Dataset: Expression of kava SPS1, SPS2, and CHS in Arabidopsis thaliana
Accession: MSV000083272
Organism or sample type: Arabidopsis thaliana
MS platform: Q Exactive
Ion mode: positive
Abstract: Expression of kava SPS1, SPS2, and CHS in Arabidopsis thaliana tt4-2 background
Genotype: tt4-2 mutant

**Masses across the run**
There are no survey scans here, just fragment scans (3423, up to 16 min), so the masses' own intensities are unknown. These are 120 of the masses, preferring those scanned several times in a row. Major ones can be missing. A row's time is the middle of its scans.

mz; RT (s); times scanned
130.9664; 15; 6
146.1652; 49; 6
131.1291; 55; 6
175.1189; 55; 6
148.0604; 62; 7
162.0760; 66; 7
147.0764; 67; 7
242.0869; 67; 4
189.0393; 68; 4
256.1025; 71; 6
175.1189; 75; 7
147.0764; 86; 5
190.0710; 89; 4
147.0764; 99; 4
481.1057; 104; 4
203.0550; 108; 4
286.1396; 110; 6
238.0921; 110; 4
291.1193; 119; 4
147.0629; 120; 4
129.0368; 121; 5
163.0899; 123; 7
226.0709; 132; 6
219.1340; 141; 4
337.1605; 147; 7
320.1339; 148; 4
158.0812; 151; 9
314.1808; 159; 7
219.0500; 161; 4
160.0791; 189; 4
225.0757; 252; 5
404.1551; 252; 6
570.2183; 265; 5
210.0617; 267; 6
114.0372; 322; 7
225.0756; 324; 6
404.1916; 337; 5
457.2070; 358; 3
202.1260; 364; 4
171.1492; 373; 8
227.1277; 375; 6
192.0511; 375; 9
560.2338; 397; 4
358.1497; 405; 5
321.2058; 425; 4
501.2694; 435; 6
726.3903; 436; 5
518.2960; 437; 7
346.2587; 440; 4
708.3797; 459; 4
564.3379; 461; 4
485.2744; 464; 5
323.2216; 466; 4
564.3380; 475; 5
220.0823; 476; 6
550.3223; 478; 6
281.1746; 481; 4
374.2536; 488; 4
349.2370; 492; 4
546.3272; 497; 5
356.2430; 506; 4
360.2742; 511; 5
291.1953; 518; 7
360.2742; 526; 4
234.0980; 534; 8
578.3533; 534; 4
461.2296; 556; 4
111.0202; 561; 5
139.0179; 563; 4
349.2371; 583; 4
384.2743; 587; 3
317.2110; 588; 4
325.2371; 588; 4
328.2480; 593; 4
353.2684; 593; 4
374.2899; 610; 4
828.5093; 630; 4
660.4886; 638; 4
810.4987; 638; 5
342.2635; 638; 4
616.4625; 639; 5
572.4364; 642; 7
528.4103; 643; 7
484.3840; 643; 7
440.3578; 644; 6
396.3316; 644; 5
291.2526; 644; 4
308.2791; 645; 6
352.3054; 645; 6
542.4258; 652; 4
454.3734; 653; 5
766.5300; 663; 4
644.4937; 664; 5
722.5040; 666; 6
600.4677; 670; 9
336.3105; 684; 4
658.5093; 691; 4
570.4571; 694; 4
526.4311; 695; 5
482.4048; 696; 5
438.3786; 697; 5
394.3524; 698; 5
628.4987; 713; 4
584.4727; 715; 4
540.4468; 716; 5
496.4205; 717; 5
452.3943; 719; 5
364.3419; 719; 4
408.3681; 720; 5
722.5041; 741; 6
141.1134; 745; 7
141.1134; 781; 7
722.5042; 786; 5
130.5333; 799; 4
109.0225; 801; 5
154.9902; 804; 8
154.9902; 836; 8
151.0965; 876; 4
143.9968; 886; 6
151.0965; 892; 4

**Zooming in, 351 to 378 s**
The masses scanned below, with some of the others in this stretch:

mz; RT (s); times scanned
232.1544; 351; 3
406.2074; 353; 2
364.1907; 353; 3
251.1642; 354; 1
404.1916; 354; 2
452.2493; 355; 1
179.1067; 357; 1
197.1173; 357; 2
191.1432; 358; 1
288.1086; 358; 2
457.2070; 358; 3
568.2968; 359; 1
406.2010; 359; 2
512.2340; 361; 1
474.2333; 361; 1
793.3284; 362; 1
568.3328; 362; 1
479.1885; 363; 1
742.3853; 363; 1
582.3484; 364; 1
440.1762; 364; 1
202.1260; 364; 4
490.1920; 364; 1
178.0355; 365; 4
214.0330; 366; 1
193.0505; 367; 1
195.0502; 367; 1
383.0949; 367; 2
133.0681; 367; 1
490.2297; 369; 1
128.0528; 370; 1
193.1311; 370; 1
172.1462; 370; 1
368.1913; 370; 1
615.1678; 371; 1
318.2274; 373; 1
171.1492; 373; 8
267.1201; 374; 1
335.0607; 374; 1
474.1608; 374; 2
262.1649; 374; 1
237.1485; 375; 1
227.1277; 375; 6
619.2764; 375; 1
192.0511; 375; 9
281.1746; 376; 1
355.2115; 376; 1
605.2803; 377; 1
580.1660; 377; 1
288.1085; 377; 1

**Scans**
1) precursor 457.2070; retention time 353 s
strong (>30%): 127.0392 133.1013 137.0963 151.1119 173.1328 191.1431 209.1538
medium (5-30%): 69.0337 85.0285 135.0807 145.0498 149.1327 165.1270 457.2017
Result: Composition C22H33O10+; not identified further. Confidence 1.00.
Assigned peaks:
- 69.0337 C4H5O+
- 85.0285 C4H5O2+
- 127.0392 C6H7O3+
- 133.1013 C10H13+
- 135.0807 C9H11O+
- 137.0963 C9H13O+
- 145.0498 C6H9O4+
- 149.1327 C11H17+
- 151.1119 C10H15O+
- 165.1270 C11H17O+
- 173.1328 C13H17+
- 191.1431 C13H19O+
- 209.1538 C13H21O2+
- 457.2017 C22H33O10+ precursor

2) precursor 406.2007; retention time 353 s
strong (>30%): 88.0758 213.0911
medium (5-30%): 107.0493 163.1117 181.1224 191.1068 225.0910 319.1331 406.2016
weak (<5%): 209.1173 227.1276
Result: Likely formula C25H27NO4 ([M+H]+, ion C25H28NO4+). Confidence 0.85.
Assigned peaks:
- 88.0758 C4H10NO+
- 107.0493 C7H7O+
- 163.1117 C11H15O+
- 181.1224 C11H17O2+
- 191.1068 C12H15O2+
- 213.0911 C14H13O2+
- 225.0910 C15H13O2+
- 319.1331 C21H19O3+ (C4H9NO lost)
- 406.2016 C25H28NO4+ precursor

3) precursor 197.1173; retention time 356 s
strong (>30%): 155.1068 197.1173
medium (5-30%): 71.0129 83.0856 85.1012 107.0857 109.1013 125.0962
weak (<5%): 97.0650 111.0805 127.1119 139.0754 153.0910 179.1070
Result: Composition C11H17O3+; not identified further. Confidence 1.00.
Assigned peaks:
- 71.0129 C3H3O2+
- 83.0856 C6H11+
- 85.1012 C6H13+
- 107.0857 C8H11+ (C3H6O3 lost)
- 109.1013 C8H13+ (C3H4O3 lost)
- 125.0962 C8H13O+ (C3H4O2 lost)
- 127.1119 C8H15O+ (C3H2O2 lost)
- 139.0754 C8H11O2+ (C3H6O lost)
- 155.1068 C9H15O2+ (C2H2O lost)
- 197.1173 C11H17O3+ precursor

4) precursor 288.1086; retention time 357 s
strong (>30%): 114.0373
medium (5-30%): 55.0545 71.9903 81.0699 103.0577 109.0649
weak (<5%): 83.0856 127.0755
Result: Tentative composition C13H22NO2S2+. Confidence 0.66.
Assigned peaks:
- 55.0545 C4H7+
- 71.9903 C2H2NS+
- 81.0699 C6H9+
- 103.0577 C5H11S+
- 109.0649 C7H9O+
- 114.0373 C5H8NS+

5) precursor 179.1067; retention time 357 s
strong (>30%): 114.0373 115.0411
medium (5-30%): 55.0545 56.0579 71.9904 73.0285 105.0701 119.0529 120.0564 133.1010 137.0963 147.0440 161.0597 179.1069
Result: Composition C11H15O2+; not identified further. Some main peaks are unassigned, so the spectrum may be mixed.

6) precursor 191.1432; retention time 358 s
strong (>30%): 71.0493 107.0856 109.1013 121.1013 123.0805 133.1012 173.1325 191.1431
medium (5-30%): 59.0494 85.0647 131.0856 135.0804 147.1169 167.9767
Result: Composition C13H19O+; not identified further. Possibly formed in the source. Confidence 1.00.
Assigned peaks:
- 59.0494 C3H7O+
- 71.0493 C4H7O+
- 85.0647 C5H9O+
- 107.0856 C8H11+ (C5H8O lost)
- 109.1013 C8H13+ (C5H6O lost)
- 121.1013 C9H13+ (C4H6O lost)
- 123.0805 C8H11O+ (C5H8 lost)
- 131.0856 C10H11+ (C3H8O lost)
- 133.1012 C10H13+ (C3H6O lost)
- 135.0804 C9H11O+ (C4H8 lost)
- 147.1169 C11H15+ (C2H4O lost)
- 173.1325 C13H17+ (H2O lost)
- 191.1431 C13H19O+ precursor

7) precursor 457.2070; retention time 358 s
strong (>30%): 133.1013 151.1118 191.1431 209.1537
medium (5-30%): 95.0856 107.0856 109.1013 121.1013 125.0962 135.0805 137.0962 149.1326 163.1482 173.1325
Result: Composition C22H33O10+; not identified further. Confidence 0.95.
Assigned peaks:
- 95.0856 C7H11+
- 107.0856 C8H11+
- 109.1013 C8H13+
- 121.1013 C9H13+
- 125.0962 C8H13O+
- 133.1013 C10H13+
- 135.0805 C9H11O+
- 137.0962 C9H13O+
- 149.1326 C11H17+
- 151.1118 C10H15O+
- 163.1482 C12H19+
- 173.1325 C13H17+
- 191.1431 C13H19O+
- 209.1537 C13H21O2+

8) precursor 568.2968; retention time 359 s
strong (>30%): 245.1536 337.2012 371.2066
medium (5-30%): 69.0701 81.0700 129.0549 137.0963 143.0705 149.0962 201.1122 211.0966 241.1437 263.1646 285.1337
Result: Likely formula C25H42O13 ([M+NH4]+, ion C25H46NO13+). Confidence 0.98.
Assigned peaks:
- 69.0701 C5H9+
- 81.0700 C6H9+
- 129.0549 C6H9O3+
- 137.0963 C9H13O+
- 143.0705 C7H11O3+
- 149.0962 C10H13O+
- 201.1122 C10H17O4+
- 211.0966 C11H15O4+
- 241.1437 C13H21O4+
- 245.1536 C16H21O2+
- 263.1646 C16H23O3+
- 285.1337 C14H21O6+
- 371.2066 C19H31O7+

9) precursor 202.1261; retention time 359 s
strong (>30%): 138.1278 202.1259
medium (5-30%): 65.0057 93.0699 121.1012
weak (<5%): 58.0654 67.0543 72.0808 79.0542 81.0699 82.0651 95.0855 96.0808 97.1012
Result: Level 2: 9-methanesulfinylnonanenitrile | C10H19NOS | [M+H]+ | CS(=O)CCCCCCCCC#N.
Assigned peaks:
- 79.0542 C6H7+
- 81.0699 C6H9+
- 82.0651 C5H8N+ (*CCCCC#N)
- 93.0699 C7H9+
- 95.0855 C7H11+
- 96.0808 C6H10N+ (*CCCCCC#N)
- 121.1012 C9H13+
- 138.1278 C9H16N+ (*CCCCCCCCC#N)
- 202.1259 C10H20NOS+ precursor

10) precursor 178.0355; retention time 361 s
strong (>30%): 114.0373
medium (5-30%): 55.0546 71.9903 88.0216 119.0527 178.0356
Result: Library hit: sulforaphane; C6H11NOS2; [M+H]+; C(=S)=NCCCCS(C)=O. Stereochemistry is not determined. Class: Organosulfur compounds > Sulfoxides.
Assigned peaks:
- 55.0546 C4H7+
- 71.9903 C2H2NS+
- 114.0373 C5H8NS+ (*CCCCN=C=S)
- 119.0527 C5H11OS+ (*CCCCS(C)=O)
- 178.0356 C6H12NOS2+ precursor

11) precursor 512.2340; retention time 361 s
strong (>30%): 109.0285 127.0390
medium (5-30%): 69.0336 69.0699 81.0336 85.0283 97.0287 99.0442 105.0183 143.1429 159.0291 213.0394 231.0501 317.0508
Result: Likely formula C21H34O13 ([M+NH4]+, ion C21H38NO13+). Confidence 0.98.
Assigned peaks:
- 69.0336 C4H5O+
- 69.0699 C5H9+
- 81.0336 C5H5O+
- 85.0283 C4H5O2+
- 97.0287 C5H5O2+
- 99.0442 C5H7O2+
- 105.0183 C3H5O4+
- 109.0285 C6H5O2+
- 127.0390 C6H7O3+
- 143.1429 C9H19O+
- 159.0291 C6H7O5+
- 213.0394 C9H9O6+
- 231.0501 C9H11O7+

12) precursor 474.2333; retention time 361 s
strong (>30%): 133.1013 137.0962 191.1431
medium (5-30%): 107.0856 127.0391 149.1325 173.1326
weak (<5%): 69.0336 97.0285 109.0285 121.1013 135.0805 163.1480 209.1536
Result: Likely formula C22H32O10 ([M+NH4]+, ion C22H36NO10+). Confidence 0.99. Likely class: Fatty Acyls.
Ranked candidates for C22H32O10 [M+NH4]+:
- CC1=CC(=O)CC(C)(C)C1C=CC(C)OC1OC(COC(=O)CC(=O)O)C(O)C(O)C1O (in silico) (18%)
- not listed (82%)
Assigned peaks:
- 107.0856 C8H11+
- 127.0391 C6H7O3+
- 133.1013 C10H13+
- 135.0805 C9H11O+
- 137.0962 C9H13O+
- 149.1325 C11H17+
- 173.1326 C13H17+
- 191.1431 C13H19O+

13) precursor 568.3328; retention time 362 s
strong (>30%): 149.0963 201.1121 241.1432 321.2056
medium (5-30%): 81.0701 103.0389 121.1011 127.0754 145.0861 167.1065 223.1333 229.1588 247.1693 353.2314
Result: Tentative composition C26H50NO12+. Confidence 0.74.
Assigned peaks:
- 81.0701 C6H9+
- 103.0389 C4H7O3+
- 121.1011 C9H13+
- 127.0754 C7H11O2+
- 145.0861 C7H13O3+
- 149.0963 C10H13O+
- 167.1065 C10H15O2+
- 201.1121 C10H17O4+
- 223.1333 C13H19O3+
- 229.1588 C16H21O+
- 241.1432 C13H21O4+
- 247.1693 C16H23O2+

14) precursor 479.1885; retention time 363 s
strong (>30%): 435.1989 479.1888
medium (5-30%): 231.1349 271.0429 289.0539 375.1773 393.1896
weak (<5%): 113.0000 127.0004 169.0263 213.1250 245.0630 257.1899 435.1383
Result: Appears at about the same time as scan 12, and the two masses fit one molecule, C22H32O10, as [M+NH4]+ there and [M+Na]+ here. The ion is then C22H32NaO10+.
Ranked candidates for C22H32O10 [M+Na]+:
- CC1=CC(=O)CC(C)(C)C1C=CC(C)OC1OC(COC(=O)CC(=O)O)C(O)C(O)C1O (in silico) (16%)
- not listed (84%)
Assigned peaks:
- 231.1349 C13H20NaO2+
- 271.0429 C9H12NaO8+
- 289.0539 C9H14NaO9+
- 375.1773 C19H28NaO6+
- 393.1896 C19H30NaO7+ (C3H2O3 lost)
- 435.1989 C21H32NaO8+ (CO2 lost)
- 479.1888 C22H32NaO10+ precursor

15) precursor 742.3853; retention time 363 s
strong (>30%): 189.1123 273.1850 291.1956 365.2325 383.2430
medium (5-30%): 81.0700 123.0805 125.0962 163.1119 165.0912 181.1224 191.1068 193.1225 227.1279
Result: Likely formula C33H56O17 ([M+NH4]+, ion C33H60NO17+). Confidence 0.95.
Assigned peaks:
- 81.0700 C6H9+
- 123.0805 C8H11O+
- 125.0962 C8H13O+
- 163.1119 C11H15O+
- 165.0912 C10H13O2+
- 181.1224 C11H17O2+
- 189.1123 C9H17O4+
- 191.1068 C12H15O2+
- 193.1225 C12H17O2+
- 227.1279 C12H19O4+
- 273.1850 C18H25O2+
- 291.1956 C18H27O3+
- 365.2325 C21H33O5+
- 383.2430 C21H35O6+

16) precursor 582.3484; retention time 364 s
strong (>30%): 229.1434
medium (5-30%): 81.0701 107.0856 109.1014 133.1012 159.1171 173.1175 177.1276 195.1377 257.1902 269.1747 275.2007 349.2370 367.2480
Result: Likely formula C27H48O12 ([M+NH4]+, ion C27H52NO12+). Confidence 0.93.
Assigned peaks:
- 81.0701 C6H9+
- 107.0856 C8H11+
- 109.1014 C8H13+
- 133.1012 C10H13+
- 159.1171 C12H15+
- 173.1175 C9H17O3+
- 177.1276 C12H17O+
- 195.1377 C12H19O2+
- 229.1434 C12H21O4+
- 257.1902 C18H25O+
- 269.1747 C15H25O4+
- 275.2007 C18H27O2+

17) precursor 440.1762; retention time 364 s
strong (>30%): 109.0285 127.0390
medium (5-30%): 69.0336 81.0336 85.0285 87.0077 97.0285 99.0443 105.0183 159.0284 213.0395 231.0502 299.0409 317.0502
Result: Likely formula C17H26O12 ([M+NH4]+, ion C17H30NO12+). Confidence 0.99.
Assigned peaks:
- 69.0336 C4H5O+
- 81.0336 C5H5O+
- 85.0285 C4H5O2+
- 87.0077 C3H3O3+
- 97.0285 C5H5O2+
- 99.0443 C5H7O2+
- 105.0183 C3H5O4+
- 109.0285 C6H5O2+
- 127.0390 C6H7O3+
- 159.0284 C6H7O5+
- 213.0395 C9H9O6+
- 231.0502 C9H11O7+

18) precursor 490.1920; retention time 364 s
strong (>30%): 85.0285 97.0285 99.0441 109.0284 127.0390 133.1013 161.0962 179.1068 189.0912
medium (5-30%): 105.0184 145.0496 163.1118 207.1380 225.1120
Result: Composition C21H32NO12+; not identified further. Confidence 0.99.
Assigned peaks:
- 85.0285 C4H5O2+
- 97.0285 C5H5O2+
- 99.0441 C5H7O2+
- 105.0184 C3H5O4+
- 109.0284 C6H5O2+
- 127.0390 C6H7O3+
- 133.1013 C10H13+
- 145.0496 C6H9O4+
- 161.0962 C11H13O+
- 163.1118 C11H15O+
- 179.1068 C11H15O2+
- 189.0912 C12H13O2+
- 207.1380 C13H19O2+
- 225.1120 C12H17O4+

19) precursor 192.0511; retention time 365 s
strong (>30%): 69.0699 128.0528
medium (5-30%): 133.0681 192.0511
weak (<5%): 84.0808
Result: Composition C7H14NOS2+; not identified further. Confidence 1.00. Likely class: Sulfoxides.
Assigned peaks:
- 69.0699 C5H9+
- 128.0528 C6H10NS+ (CH4OS lost)
- 133.0681 C6H13OS+ (CHNS lost)
- 192.0511 C7H14NOS2+ precursor

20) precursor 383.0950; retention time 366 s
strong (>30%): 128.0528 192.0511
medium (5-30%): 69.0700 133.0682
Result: Possibly a dimer of the ion at 192.0511. Fragments with one fitting formula: 69.0700 C5H9+.

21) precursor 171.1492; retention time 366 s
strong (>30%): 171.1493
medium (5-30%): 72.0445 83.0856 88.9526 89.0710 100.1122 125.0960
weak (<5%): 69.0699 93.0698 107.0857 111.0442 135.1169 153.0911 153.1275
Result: Likely formula C9H18N2O ([M+H]+, ion C9H19N2O+). Confidence 0.93.
Assigned peaks:
- 69.0699 C5H9+
- 72.0445 C3H6NO+ (C6H13N lost)
- 83.0856 C6H11+ (C3H8N2O lost)
- 89.0710 C3H9N2O+ (C6H10 lost)
- 93.0698 C7H9+
- 100.1122 C6H14N+ (C3H5NO lost)
- 107.0857 C8H11+
- 125.0960 C8H13O+ (CH6N2 lost)
- 171.1493 C9H19N2O+ precursor

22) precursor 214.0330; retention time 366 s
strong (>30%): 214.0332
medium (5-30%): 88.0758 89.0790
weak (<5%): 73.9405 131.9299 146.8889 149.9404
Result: Composition C7H13NNaOS2+; not identified further. Another ion of the same compound would help confirm this.

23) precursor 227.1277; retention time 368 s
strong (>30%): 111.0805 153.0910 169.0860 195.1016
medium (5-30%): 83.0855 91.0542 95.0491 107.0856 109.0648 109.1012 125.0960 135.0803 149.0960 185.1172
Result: Composition C12H19O4+; not identified further. Confidence 1.00. Likely class: Keto acids and derivatives.
Assigned peaks:
- 83.0855 C6H11+
- 91.0542 C7H7+
- 95.0491 C6H7O+
- 107.0856 C8H11+
- 109.0648 C7H9O+
- 109.1012 C8H13+
- 111.0805 C7H11O+
- 125.0960 C8H13O+
- 135.0803 C9H11O+ (C3H8O3 lost)
- 149.0960 C10H13O+ (C2H6O3 lost)
- 153.0910 C9H13O2+ (C3H6O2 lost)
- 169.0860 C9H13O3+ (C3H6O lost)
- 185.1172 C10H17O3+ (C2H2O lost)
- 195.1016 C11H15O3+ (CH4O lost)

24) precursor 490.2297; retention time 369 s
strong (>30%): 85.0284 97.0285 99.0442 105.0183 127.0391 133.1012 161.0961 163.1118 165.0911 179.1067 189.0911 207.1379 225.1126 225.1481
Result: Fragments with one fitting formula: 165.0911 C10H13O2+, 163.1118 C11H15O+, 133.1012 C10H13+, 127.0391 C6H7O3+, 105.0183 C3H5O4+, 99.0442 C5H7O2+, 97.0285 C5H5O2+, 85.0284 C4H5O2+.

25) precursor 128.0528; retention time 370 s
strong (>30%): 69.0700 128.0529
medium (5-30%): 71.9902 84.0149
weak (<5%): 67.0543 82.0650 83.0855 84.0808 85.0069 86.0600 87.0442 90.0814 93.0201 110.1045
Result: Composition C6H10NS+; not identified further. Confidence 0.99. Likely class: Isothiocyanates. Possibly formed in the source.
Assigned peaks:
- 69.0700 C5H9+ (CHNS lost)
- 71.9902 C2H2NS+ (C4H8 lost)
- 82.0650 C5H8N+ (CH2S lost)
- 128.0529 C6H10NS+ precursor

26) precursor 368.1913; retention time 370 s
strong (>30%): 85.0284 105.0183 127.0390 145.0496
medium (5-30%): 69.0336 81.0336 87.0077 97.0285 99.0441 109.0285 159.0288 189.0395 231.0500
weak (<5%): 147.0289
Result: Likely formula C15H26O9 ([M+NH4]+, ion C15H30NO9+). Confidence 1.00. Likely class: Fatty Acyls.
Ranked candidates for C15H26O9 [M+NH4]+:
- CCCCCCOC1OC(COC(=O)CC(=O)O)C(O)C(O)C1O (in silico) (18%)
- not listed (82%)
Assigned peaks:
- 69.0336 C4H5O+
- 81.0336 C5H5O+
- 85.0284 C4H5O2+
- 87.0077 C3H3O3+
- 97.0285 C5H5O2+
- 99.0441 C5H7O2+
- 105.0183 C3H5O4+
- 109.0285 C6H5O2+
- 127.0390 C6H7O3+
- 145.0496 C6H9O4+
- 147.0289 C5H7O5+
- 159.0288 C6H7O5+
- 189.0395 C7H9O6+

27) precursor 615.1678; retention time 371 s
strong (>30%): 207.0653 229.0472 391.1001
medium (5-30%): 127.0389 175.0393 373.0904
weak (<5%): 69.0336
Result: [M+Na]+ of C28H32O14; a weak lead is Disinapoyl Hexoside, COc1cc(C=CC(=O)OC2OC(CO)C(O)C(O)C2OC(=O)C=Cc2cc(OC)c(O)c(OC)c2)cc(OC)c1O or something close to it. Confidence 0.68. Likely class: Cinnamic acids and derivatives.
Assigned peaks:
- 127.0389 C6H7O3+
- 175.0393 C10H7O3+
- 207.0653 C11H11O4+
- 229.0472 C11H10NaO4+
- 373.0904 C17H18NaO8+
- 391.1001 C17H20NaO9+

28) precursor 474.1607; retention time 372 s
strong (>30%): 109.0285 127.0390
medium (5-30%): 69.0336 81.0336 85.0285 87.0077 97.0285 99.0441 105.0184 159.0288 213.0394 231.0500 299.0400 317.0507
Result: Likely formula C20H24O12 ([M+NH4]+, ion C20H28NO12+). Confidence 0.99.
Assigned peaks:
- 69.0336 C4H5O+
- 81.0336 C5H5O+
- 85.0285 C4H5O2+
- 87.0077 C3H3O3+
- 97.0285 C5H5O2+
- 99.0441 C5H7O2+
- 105.0184 C3H5O4+
- 109.0285 C6H5O2+
- 127.0390 C6H7O3+
- 159.0288 C6H7O5+
- 213.0394 C9H9O6+
- 231.0500 C9H11O7+
- 299.0400 C12H11O9+
- 317.0507 C12H13O10+

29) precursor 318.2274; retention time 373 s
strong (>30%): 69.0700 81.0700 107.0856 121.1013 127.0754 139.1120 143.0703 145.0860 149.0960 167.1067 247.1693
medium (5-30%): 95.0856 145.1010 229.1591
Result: Likely formula C16H28O5 ([M+NH4]+, ion C16H32NO5+). Confidence 0.99.
Assigned peaks:
- 69.0700 C5H9+
- 81.0700 C6H9+
- 95.0856 C7H11+
- 107.0856 C8H11+
- 121.1013 C9H13+
- 127.0754 C7H11O2+
- 139.1120 C9H15O+
- 143.0703 C7H11O3+
- 145.0860 C7H13O3+
- 145.1010 C11H13+
- 149.0960 C10H13O+
- 167.1067 C10H15O2+
- 229.1591 C16H21O+
- 247.1693 C16H23O2+

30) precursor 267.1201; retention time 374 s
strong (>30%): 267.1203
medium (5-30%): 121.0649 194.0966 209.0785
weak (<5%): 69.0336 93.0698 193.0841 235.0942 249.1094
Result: Tentative composition C12H20NaO5+. Confidence 0.68.
Assigned peaks:
- 69.0336 C4H5O+
- 93.0698 C7H9+
- 121.0649 C8H9O+
- 193.0841 C9H14NaO3+ (C3H6O2 lost)
- 209.0785 C9H14NaO4+ (C3H6O lost)
- 235.0942 C11H16NaO4+ (CH4O lost)
- 249.1094 C12H18NaO4+ (H2O lost)
- 267.1203 C12H20NaO5+ precursor

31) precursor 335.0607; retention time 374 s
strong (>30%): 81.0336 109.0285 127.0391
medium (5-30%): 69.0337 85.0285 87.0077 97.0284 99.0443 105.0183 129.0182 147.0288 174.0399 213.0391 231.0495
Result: Tentative composition C12H15O11+. Confidence 0.75.
Assigned peaks:
- 69.0337 C4H5O+
- 81.0336 C5H5O+
- 85.0285 C4H5O2+
- 87.0077 C3H3O3+
- 97.0284 C5H5O2+
- 99.0443 C5H7O2+
- 105.0183 C3H5O4+
- 109.0285 C6H5O2+
- 127.0391 C6H7O3+
- 129.0182 C5H5O4+
- 147.0288 C5H7O5+
- 213.0391 C9H9O6+
- 231.0495 C9H11O7+

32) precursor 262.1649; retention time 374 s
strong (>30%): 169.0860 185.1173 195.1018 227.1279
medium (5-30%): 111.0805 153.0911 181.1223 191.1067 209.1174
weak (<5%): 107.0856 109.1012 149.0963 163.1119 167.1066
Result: Composition C12H24NO5+; not identified further. Confidence 1.00.
Assigned peaks:
- 107.0856 C8H11+
- 109.1012 C8H13+
- 111.0805 C7H11O+
- 153.0911 C9H13O2+
- 163.1119 C11H15O+
- 167.1066 C10H15O2+
- 169.0860 C9H13O3+
- 181.1223 C11H17O2+
- 185.1173 C10H17O3+ (C2H7NO2 lost)
- 191.1067 C12H15O2+
- 195.1018 C11H15O3+
- 209.1174 C12H17O3+ (2 H2O + NH3 lost)
- 227.1279 C12H19O4+ (H2O + NH3 lost)

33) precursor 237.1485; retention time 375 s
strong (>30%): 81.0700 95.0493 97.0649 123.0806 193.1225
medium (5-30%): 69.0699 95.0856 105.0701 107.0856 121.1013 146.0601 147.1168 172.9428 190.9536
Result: Composition C14H21O3+; not identified further. Confidence 1.00.
Assigned peaks:
- 69.0699 C5H9+
- 81.0700 C6H9+
- 95.0493 C6H7O+
- 95.0856 C7H11+
- 97.0649 C6H9O+
- 105.0701 C8H9+
- 107.0856 C8H11+
- 121.1013 C9H13+
- 123.0806 C8H11O+
- 147.1168 C11H15+ (C3H6O3 lost)
- 193.1225 C12H17O2+ (C2H4O lost)

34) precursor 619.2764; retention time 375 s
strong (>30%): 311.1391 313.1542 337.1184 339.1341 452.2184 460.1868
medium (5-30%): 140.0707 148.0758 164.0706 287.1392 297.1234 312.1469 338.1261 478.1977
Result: Likely formula C33H38N4O8 ([M+H]+, ion C33H39N4O8+). Confidence 0.98. Likely class: Tetrapyrroles and derivatives.
Ranked candidates for C33H38N4O8 [M+H]+:
- C=CC1=C(C)C(Cc2[nH]c(C3c4[nH]c(CC5NC(=O)C(C)=C5CCO)c(C)c4C(=O)C3C(=O)O)c(CCC(=O)O)c2C)NC1=O (in silico) (17%)
- not listed (83%)
Assigned peaks:
- 140.0707 C7H10NO2+
- 148.0758 C9H10NO+
- 164.0706 C9H10NO2+
- 287.1392 C16H19N2O3+
- 297.1234 C17H17N2O3+
- 311.1391 C18H19N2O3+
- 312.1469 C18H20N2O3+•
- 313.1542 C18H21N2O3+
- 337.1184 C19H17N2O4+
- 338.1261 C19H18N2O4+•
- 339.1341 C19H19N2O4+
- 452.2184 C25H30N3O5+
- 460.1868 C26H26N3O5+
- 478.1977 C26H28N3O6+

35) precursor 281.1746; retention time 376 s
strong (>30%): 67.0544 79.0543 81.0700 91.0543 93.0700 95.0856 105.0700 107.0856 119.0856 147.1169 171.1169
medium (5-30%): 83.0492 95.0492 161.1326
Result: Composition C16H25O4+; not identified further. Confidence 1.00.
Assigned peaks:
- 67.0544 C5H7+
- 79.0543 C6H7+
- 81.0700 C6H9+
- 83.0492 C5H7O+
- 91.0543 C7H7+
- 93.0700 C7H9+
- 95.0492 C6H7O+
- 95.0856 C7H11+
- 105.0700 C8H9+
- 107.0856 C8H11+
- 119.0856 C9H11+
- 147.1169 C11H15+
- 161.1326 C12H17+
- 171.1169 C13H15+

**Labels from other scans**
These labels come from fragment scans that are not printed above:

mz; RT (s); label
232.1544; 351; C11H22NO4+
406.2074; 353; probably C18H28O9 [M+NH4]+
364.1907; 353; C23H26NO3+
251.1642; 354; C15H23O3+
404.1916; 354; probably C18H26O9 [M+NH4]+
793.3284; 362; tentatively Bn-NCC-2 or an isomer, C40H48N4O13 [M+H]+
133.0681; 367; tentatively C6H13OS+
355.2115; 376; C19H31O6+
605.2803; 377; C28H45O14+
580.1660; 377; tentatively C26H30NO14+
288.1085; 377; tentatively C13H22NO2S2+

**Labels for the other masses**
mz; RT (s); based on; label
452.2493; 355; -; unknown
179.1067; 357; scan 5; probably C11H15O2+ (the spectrum may be mixed)
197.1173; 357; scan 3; C11H17O3+
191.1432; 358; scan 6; C13H19O+
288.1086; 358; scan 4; tentatively C13H22NO2S2+
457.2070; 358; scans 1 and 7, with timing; probably [M+H]+ of the molecule that gives 474.2333 (C22H32O10)
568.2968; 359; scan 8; probably C25H42O13 [M+NH4]+
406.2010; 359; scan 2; probably C25H27NO4 [M+H]+
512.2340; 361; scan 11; probably C21H34O13 [M+NH4]+
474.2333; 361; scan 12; probably C22H32O10 [M+NH4]+
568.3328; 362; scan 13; tentatively C26H50NO12+
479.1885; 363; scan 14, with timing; probably [M+Na]+ of the molecule that gives 474.2333 (C22H32O10)
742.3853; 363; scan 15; probably C33H56O17 [M+NH4]+
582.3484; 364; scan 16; probably C27H48O12 [M+NH4]+
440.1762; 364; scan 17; probably C17H26O12 [M+NH4]+
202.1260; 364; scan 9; putatively 9-methanesulfinylnonanenitrile, C10H19NOS [M+H]+
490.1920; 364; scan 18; C21H32NO12+
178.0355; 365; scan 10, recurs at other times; putatively sulforaphane, C6H11NOS2 [M+H]+ (perhaps background, or a peak's tail)
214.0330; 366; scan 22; probably C7H13NNaOS2+
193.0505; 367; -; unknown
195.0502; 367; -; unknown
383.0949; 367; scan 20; unknown
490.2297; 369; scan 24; unknown
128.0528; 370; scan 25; C6H10NS+
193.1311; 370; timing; probably [M+Na]+ of the molecule that gives 171.1492 (C9H18N2O)
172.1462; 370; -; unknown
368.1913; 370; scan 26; probably C15H26O9 [M+NH4]+
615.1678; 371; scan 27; tentatively Disinapoyl Hexoside or an isomer, C28H32O14 [M+Na]+
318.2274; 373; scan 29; probably C16H28O5 [M+NH4]+
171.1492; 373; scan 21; probably C9H18N2O [M+H]+
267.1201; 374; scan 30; tentatively C12H20NaO5+
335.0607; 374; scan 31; tentatively C12H15O11+
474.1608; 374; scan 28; probably C20H24O12 [M+NH4]+
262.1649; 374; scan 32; C12H24NO5+
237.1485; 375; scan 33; C14H21O3+
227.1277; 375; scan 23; C12H19O4+
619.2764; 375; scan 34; probably C33H38N4O8 [M+H]+
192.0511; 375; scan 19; C7H14NOS2+
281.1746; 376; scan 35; C16H25O4+

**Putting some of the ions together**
- At 361 s, 3 masses probably come from one molecule, C22H32O10: 474.2333 [M+NH4]+, 457.2070 [M+H]+ and 479.1885 [M+Na]+.
- At 373 s, 2 masses probably come from one molecule, C9H18N2O: 171.1492 [M+H]+ and 193.1311 [M+Na]+.